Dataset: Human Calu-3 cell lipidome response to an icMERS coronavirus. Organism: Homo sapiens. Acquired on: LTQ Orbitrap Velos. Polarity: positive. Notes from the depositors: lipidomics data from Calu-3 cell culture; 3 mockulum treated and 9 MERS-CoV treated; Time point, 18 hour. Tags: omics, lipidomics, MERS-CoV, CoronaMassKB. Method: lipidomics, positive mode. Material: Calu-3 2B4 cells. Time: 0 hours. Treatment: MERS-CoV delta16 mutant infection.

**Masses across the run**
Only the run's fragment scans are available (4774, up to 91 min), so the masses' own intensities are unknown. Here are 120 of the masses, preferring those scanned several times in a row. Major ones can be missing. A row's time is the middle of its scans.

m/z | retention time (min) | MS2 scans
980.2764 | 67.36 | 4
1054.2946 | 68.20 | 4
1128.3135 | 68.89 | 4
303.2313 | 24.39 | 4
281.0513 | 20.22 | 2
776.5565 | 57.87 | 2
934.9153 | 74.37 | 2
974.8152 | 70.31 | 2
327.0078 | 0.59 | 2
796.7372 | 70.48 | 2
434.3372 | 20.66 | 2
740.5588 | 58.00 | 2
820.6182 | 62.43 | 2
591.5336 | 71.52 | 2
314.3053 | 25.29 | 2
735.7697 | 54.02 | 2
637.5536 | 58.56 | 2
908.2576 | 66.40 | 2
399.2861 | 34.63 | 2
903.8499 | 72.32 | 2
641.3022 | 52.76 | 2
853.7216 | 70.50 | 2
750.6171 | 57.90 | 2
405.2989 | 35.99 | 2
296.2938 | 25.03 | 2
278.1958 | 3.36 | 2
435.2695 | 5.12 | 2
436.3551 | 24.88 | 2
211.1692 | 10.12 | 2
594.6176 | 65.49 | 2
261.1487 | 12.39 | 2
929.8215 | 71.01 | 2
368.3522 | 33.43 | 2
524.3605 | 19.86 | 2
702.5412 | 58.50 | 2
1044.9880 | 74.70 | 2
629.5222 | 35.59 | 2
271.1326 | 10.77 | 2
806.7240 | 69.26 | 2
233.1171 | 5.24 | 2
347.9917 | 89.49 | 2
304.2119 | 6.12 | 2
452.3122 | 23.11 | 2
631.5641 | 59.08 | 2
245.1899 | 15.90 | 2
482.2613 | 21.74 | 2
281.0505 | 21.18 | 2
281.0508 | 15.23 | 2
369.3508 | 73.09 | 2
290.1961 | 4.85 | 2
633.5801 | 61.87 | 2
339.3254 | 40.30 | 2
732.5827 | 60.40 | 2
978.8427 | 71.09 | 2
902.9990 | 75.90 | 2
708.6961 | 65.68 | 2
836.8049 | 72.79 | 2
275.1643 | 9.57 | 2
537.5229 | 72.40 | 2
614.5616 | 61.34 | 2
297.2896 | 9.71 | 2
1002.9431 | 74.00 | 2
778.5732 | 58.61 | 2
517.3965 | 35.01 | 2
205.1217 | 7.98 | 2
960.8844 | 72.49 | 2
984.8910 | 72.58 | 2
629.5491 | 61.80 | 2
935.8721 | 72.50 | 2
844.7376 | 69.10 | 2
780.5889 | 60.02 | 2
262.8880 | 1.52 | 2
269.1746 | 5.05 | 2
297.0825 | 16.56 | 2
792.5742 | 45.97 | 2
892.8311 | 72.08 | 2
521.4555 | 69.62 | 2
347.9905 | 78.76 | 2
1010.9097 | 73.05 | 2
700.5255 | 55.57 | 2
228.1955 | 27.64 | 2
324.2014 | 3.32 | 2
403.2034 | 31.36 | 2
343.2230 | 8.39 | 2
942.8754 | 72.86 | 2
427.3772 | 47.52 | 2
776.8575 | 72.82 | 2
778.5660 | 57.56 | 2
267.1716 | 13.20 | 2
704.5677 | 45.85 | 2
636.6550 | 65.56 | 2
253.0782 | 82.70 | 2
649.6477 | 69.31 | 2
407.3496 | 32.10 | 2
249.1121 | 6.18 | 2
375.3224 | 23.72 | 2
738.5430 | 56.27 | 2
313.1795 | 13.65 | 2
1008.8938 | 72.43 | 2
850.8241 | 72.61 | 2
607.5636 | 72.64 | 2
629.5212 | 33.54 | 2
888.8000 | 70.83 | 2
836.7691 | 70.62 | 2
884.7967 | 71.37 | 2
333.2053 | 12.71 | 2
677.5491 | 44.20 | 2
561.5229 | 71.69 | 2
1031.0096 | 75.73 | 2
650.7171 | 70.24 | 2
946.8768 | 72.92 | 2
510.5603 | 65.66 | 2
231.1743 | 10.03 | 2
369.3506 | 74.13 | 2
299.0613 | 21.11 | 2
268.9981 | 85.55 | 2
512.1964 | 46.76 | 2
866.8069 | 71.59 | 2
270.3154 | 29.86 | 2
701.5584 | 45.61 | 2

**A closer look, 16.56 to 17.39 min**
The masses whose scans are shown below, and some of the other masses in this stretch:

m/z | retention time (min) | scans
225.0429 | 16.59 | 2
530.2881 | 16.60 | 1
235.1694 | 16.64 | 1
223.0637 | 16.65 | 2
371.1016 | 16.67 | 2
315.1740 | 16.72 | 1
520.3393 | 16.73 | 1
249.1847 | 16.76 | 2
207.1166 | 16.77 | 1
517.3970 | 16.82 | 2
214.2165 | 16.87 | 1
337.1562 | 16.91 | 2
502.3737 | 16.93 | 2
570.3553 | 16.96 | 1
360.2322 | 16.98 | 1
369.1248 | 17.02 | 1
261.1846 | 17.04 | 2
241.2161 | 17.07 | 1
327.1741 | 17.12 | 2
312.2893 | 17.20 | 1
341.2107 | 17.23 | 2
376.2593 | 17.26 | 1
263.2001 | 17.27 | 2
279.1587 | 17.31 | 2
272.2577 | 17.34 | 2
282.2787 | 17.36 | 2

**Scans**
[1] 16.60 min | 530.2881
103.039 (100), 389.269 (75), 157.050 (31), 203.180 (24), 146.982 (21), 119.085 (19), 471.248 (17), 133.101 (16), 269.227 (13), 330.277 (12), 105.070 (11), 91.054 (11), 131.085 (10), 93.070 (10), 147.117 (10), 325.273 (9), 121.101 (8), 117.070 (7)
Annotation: The ion is C26H45NO8P+. Likely class: Glycerophospholipids.
Fragment ions:
- 91.054 C7H7+
- 93.070 C7H9+
- 103.039 C4H7O3+
- 105.070 C8H9+
- 117.070 C9H9+
- 119.085 C9H11+
- 121.101 C9H13+
- 131.085 C10H11+
- 133.101 C10H13+
- 147.117 C11H15+
- 157.050 C7H9O4+
- 203.180 C15H23+
- 269.227 C20H29+
- 325.273 C20H37O3+
- 389.269 C24H37O4+

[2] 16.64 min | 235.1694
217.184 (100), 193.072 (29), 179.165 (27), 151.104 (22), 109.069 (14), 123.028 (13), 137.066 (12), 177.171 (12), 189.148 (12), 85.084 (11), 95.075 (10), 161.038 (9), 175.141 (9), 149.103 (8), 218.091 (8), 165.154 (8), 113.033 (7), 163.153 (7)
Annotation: Ion formula probably C15H23O2+. A better scan would help confirm this. Some main peaks are unassigned, so the spectrum may be mixed.

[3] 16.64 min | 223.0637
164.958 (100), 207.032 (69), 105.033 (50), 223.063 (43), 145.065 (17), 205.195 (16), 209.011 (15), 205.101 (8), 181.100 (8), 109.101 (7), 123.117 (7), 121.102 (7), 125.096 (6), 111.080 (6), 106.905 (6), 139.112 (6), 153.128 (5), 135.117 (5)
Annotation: Likely siloxane background ion. A better scan would help confirm this.

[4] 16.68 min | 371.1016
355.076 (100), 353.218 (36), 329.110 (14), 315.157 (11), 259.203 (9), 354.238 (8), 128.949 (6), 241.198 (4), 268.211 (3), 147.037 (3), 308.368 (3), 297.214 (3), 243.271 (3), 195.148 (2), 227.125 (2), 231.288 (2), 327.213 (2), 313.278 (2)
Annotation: Likely siloxane background ion. A better scan would help confirm this.

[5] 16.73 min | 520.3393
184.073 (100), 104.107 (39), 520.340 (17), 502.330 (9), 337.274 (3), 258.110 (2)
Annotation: [M+H]+ of LPC 18:2, C26H50NO7P (rule-based lipid annotation).
Fragment ions:
- 104.107 C5H14NO+
- 184.073 C5H15NO4P+
- 502.330 C26H49NO6P+ (loss of H2O)
- 520.340 C26H51NO7P+ (precursor)

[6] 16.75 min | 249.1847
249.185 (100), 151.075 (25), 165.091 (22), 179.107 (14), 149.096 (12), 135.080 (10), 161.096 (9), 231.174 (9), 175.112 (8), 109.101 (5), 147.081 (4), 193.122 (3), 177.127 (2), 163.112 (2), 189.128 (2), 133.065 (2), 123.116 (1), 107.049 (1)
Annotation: C16H25O2+; most likely C16H24O2 as [M+H]+. No structure assigned.
Fragment ions:
- 107.049 C7H7O+
- 109.101 C8H13+
- 123.116 C9H15+
- 133.065 C9H9O+
- 135.080 C9H11O+
- 147.081 C10H11O+
- 149.096 C10H13O+
- 151.075 C9H11O2+ (loss of C7H14)
- 161.096 C11H13O+ (loss of C5H12O)
- 163.112 C11H15O+ (loss of C5H10O)
- 165.091 C10H13O2+ (loss of C6H12)
- 175.112 C12H15O+ (loss of C4H10O)
- 177.127 C12H17O+ (loss of C4H8O)
- 179.107 C11H15O2+ (loss of C5H10)
- 189.128 C13H17O+ (loss of C3H8O)
- 193.122 C12H17O2+ (loss of C4H8)
- 231.174 C16H23O+ (loss of H2O)
- 249.185 C16H25O2+ (precursor)

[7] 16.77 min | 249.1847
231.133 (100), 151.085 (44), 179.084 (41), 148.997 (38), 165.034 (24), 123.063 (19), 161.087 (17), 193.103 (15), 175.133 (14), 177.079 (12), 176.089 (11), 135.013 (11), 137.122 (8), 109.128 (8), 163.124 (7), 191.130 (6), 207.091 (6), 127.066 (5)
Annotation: The ion is C16H25O2+. A better scan would help confirm this. Some main peaks are unassigned, so the spectrum may be mixed.

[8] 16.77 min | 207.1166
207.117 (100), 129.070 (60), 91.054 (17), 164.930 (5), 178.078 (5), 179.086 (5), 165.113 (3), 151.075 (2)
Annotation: The ion is C16H15+.
Fragment ions:
- 91.054 C7H7+
- 129.070 C10H9+ (loss of C6H6)
- 179.086 C14H11+ (loss of C2H4)
- 207.117 C16H15+ (precursor)

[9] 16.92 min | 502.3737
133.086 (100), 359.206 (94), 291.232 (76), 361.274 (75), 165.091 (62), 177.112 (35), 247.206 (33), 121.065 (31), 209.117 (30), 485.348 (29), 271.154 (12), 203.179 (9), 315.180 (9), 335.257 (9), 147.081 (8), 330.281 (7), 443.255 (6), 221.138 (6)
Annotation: [M+NH4]+ of C27H48O7; a weak lead is CCCCCCCCCc1ccc(OCCOCCOCCOCCOCCOCCO)cc1 or something close to it.
Candidates for C27H48O7 [M+NH4]+, with the chance of each:
- CCCCCCCCCc1ccc(OCCOCCOCCOCCOCCOCCO)cc1, p=21%
- CCCCCCC(C)(C)c1ccc(OCCOCCOCCOCCOCCOCCO)cc1, p=9%
- something else, p=70%
Fragment ions:
- 121.065 C8H9O+
- 147.081 C10H11O+
- 165.091 C10H13O2+
- 203.179 C15H23+
- 209.117 C12H17O3+
- 247.206 C17H27O+
- 271.154 C14H23O5+
- 315.180 C16H27O6+
- 359.206 C18H31O7+
- 485.348 C27H49O7+ (loss of NH3)

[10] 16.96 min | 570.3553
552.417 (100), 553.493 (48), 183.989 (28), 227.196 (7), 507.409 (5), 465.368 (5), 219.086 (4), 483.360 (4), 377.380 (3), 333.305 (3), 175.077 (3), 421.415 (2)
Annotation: The ion is C30H53NO7P+. A better scan would help confirm this. Some main peaks are unassigned, so the spectrum may be mixed.

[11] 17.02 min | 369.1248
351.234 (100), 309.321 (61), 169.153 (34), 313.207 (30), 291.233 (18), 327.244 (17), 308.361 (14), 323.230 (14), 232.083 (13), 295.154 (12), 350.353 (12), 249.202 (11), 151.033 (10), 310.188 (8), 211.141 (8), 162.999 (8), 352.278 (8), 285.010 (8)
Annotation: The ion is C21H22O4P+. A better scan would help confirm this. Some main peaks are unassigned, so the spectrum may be mixed.

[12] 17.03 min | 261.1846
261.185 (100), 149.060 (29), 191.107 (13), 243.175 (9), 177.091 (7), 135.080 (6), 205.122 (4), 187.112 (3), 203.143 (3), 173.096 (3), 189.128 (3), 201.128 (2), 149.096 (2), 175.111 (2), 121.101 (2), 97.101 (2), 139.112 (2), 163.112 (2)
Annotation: C17H25O2+; most likely C17H24O2 as [M+H]+. No structure assigned.
Fragment ions:
- 97.101 C7H13+
- 121.101 C9H13+
- 135.080 C9H11O+
- 139.112 C9H15O+
- 149.060 C9H9O2+
- 149.096 C10H13O+
- 163.112 C11H15O+ (loss of C6H10O)
- 173.096 C12H13O+ (loss of C5H12O)
- 175.111 C12H15O+ (loss of C5H10O)
- 177.091 C11H13O2+ (loss of C6H12)
- 187.112 C13H15O+ (loss of C4H10O)
- 189.128 C13H17O+ (loss of C4H8O)
- 191.107 C12H15O2+ (loss of C5H10)
- 201.128 C14H17O+ (loss of C3H8O)
- 203.143 C14H19O+ (loss of C3H6O)
- 205.122 C13H17O2+ (loss of C4H8)
- 243.175 C17H23O+ (loss of H2O)
- 261.185 C17H25O2+ (precursor)

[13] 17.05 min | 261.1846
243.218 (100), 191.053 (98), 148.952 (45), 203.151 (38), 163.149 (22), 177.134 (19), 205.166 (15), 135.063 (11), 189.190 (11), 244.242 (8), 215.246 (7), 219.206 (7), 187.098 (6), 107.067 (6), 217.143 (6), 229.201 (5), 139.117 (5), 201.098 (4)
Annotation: The ion is C17H25O2+. A better scan would help confirm this. Some main peaks are unassigned, so the spectrum may be mixed.

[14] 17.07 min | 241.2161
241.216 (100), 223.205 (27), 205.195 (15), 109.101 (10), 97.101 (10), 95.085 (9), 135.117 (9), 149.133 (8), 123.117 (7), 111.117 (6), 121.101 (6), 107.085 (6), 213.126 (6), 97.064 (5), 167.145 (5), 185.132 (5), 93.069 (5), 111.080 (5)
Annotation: C15H29O2+; most likely C15H28O2 as [M+H]+. No structure assigned.
Fragment ions:
- 93.069 C7H9+
- 95.085 C7H11+
- 97.064 C6H9O+
- 97.101 C7H13+
- 107.085 C8H11+
- 109.101 C8H13+
- 111.080 C7H11O+
- 111.117 C8H15+
- 121.101 C9H13+
- 123.117 C9H15+
- 205.195 C15H25+ (loss of 2 H2O)
- 223.205 C15H27O+ (loss of H2O)
- 241.216 C15H29O2+ (precursor)

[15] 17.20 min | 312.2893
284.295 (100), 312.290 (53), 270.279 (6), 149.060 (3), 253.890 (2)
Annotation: C19H38NO2+; most likely C19H37NO2 as [M+H]+. No structure assigned.
Candidates for C19H37NO2 [M+H]+, with the chance of each:
- N-formyloctadecanamide, CCCCCCCCCCCCCCCCCC(=O)NC=O, p=22%
- something else, p=78%
Fragment ions:
- 270.279 C17H36NO+ (loss of C2H2O)
- 284.295 C18H38NO+ (loss of CO)
- 312.290 C19H38NO2+ (precursor)

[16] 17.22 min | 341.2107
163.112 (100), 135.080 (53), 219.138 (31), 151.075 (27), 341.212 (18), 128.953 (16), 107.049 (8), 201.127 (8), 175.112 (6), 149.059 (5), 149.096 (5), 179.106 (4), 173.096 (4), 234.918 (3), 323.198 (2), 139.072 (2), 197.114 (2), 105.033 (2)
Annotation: The ion is C22H29O3+.
Fragment ions:
- 107.049 C7H7O+
- 135.080 C9H11O+
- 149.059 C9H9O2+
- 149.096 C10H13O+
- 151.075 C9H11O2+
- 163.112 C11H15O+
- 175.112 C12H15O+
- 179.106 C11H15O2+
- 201.127 C14H17O+
- 219.138 C14H19O2+
- 341.212 C22H29O3+ (precursor)

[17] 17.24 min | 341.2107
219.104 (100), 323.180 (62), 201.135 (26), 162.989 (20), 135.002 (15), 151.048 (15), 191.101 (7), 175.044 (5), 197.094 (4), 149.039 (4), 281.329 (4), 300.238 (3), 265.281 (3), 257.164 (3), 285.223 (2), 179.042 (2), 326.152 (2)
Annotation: Ion formula probably C22H29O3+. Some main peaks are unassigned, so the spectrum may be mixed.

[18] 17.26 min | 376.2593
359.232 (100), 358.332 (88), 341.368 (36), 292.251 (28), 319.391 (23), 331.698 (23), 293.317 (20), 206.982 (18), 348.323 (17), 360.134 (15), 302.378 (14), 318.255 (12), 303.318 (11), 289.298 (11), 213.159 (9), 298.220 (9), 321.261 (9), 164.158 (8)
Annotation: Ion formula probably C21H34N3O3+.

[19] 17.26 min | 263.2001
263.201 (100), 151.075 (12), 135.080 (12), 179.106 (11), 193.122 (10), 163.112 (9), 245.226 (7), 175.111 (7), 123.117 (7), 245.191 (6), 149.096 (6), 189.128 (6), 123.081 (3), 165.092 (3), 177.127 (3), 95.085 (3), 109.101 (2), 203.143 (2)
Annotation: The ion is C17H27O2+.
Fragment ions:
- 95.085 C7H11+
- 109.101 C8H13+
- 123.081 C8H11O+
- 123.117 C9H15+
- 135.080 C9H11O+
- 149.096 C10H13O+
- 151.075 C9H11O2+
- 163.112 C11H15O+
- 165.092 C10H13O2+ (loss of C7H14)
- 175.111 C12H15O+ (loss of C5H12O)
- 177.127 C12H17O+ (loss of C5H10O)
- 179.106 C11H15O2+ (loss of C6H12)
- 189.128 C13H17O+ (loss of C4H10O)
- 193.122 C12H17O2+ (loss of C5H10)
- 203.143 C14H19O+ (loss of C3H8O)
- 263.201 C17H27O2+ (precursor)

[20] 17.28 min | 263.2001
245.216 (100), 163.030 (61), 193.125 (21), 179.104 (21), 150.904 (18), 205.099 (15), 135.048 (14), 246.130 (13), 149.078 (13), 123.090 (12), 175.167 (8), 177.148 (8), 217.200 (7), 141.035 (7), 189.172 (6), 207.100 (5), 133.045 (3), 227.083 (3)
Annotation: The ion is C17H27O2+. A better scan would help confirm this. Some main peaks are unassigned, so the spectrum may be mixed.

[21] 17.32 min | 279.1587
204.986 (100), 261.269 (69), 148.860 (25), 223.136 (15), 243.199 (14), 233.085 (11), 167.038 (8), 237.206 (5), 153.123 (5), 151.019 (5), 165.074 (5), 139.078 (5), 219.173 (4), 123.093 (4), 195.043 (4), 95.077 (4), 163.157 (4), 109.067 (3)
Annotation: The ion is C16H23O4+. A better scan would help confirm this. Some main peaks are unassigned, so the spectrum may be mixed.

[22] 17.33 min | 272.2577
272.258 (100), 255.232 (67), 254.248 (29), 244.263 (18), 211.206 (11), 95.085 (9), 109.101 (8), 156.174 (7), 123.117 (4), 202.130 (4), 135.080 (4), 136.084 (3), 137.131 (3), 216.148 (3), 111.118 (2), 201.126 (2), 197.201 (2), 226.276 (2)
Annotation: C16H34NO2+; most likely C16H33NO2 as [M+H]+. No structure assigned. Likely class: Organonitrogen compounds.
Candidates for C16H33NO2 [M+H]+, with the chance of each:
- Myristoyl Ethanolamide, CCCCCCCCCCCCCC(=O)NCCO, p=17%
- something else, p=83%
Fragment ions:
- 95.085 C7H11+
- 109.101 C8H13+
- 123.117 C9H15+
- 156.174 C10H22N+
- 211.206 C14H27O+ (loss of C2H7NO)
- 244.263 C15H34NO+ (loss of CO)
- 254.248 C16H32NO+ (loss of H2O)
- 255.232 C16H31O2+ (loss of NH3)
- 272.258 C16H34NO2+ (precursor)

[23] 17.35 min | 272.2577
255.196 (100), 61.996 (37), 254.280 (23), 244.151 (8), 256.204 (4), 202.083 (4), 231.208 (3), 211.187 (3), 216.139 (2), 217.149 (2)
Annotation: Ion formula probably C16H34NO2+. Some main peaks are unassigned, so the spectrum may be mixed.

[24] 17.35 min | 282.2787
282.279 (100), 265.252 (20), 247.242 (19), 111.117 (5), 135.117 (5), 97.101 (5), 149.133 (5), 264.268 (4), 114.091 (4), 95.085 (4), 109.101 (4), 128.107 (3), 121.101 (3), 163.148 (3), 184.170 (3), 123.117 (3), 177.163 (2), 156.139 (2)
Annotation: A weak lead: FA 18:1 amide, C18H35NO, [M+H]+.
Fragment ions:
- 95.085 C7H11+
- 97.101 C7H13+
- 109.101 C8H13+
- 111.117 C8H15+
- 114.091 C6H12NO+
- 121.101 C9H13+
- 123.117 C9H15+
- 128.107 C7H14NO+
- 135.117 C10H15+
- 149.133 C11H17+
- 156.139 C9H18NO+
- 184.170 C11H22NO+ (loss of C7H14)
- 247.242 C18H31+ (loss of H2O + NH3)
- 264.268 C18H34N+ (loss of H2O)
- 265.252 C18H33O+ (loss of NH3)
- 282.279 C18H36NO+ (precursor)

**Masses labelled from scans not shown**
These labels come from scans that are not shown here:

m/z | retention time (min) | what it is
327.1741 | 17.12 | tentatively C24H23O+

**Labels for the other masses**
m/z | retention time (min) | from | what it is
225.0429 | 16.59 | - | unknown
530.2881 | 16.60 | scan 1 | C26H45NO8P+
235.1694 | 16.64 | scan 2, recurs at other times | tentatively C15H23O2+ (the spectrum may be mixed) (perhaps background, or a peak's tail)
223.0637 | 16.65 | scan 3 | probably a siloxane background ion
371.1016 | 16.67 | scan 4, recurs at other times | probably a siloxane background ion (perhaps background, or a peak's tail)
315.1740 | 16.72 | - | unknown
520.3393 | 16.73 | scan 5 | LPC 18:2, C26H50NO7P [M+H]+
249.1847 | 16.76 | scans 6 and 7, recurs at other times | probably C16H24O2 [M+H]+ (perhaps background, or a peak's tail)
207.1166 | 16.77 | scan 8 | C16H15+
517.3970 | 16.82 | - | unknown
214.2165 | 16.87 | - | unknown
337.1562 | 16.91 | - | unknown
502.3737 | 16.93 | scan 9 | tentatively CCCCCCCCCc1ccc(OCCOCCOCCOCCOCCOCCO)cc1 or an isomer, C27H48O7 [M+NH4]+, usually a lab contaminant
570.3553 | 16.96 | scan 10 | probably C30H53NO7P+ (the spectrum may be mixed)
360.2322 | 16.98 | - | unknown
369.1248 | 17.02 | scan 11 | probably C21H22O4P+ (the spectrum may be mixed)
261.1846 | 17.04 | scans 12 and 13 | probably C17H24O2 [M+H]+
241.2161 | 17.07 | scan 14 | probably C15H28O2 [M+H]+
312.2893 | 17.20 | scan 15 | probably C19H37NO2 [M+H]+
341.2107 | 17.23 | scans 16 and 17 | C22H29O3+
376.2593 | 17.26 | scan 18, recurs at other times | tentatively C21H34N3O3+ (perhaps background, or a peak's tail)
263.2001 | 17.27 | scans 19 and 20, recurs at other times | C17H27O2+ (perhaps background, or a peak's tail)
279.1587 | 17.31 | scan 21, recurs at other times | probably C16H23O4+ (the spectrum may be mixed) (perhaps background, or a peak's tail)
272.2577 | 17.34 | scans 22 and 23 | probably C16H33NO2 [M+H]+
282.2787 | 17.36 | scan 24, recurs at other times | tentatively FA 18:1 amide, C18H35NO [M+H]+, usually a lab contaminant (perhaps background, or a peak's tail)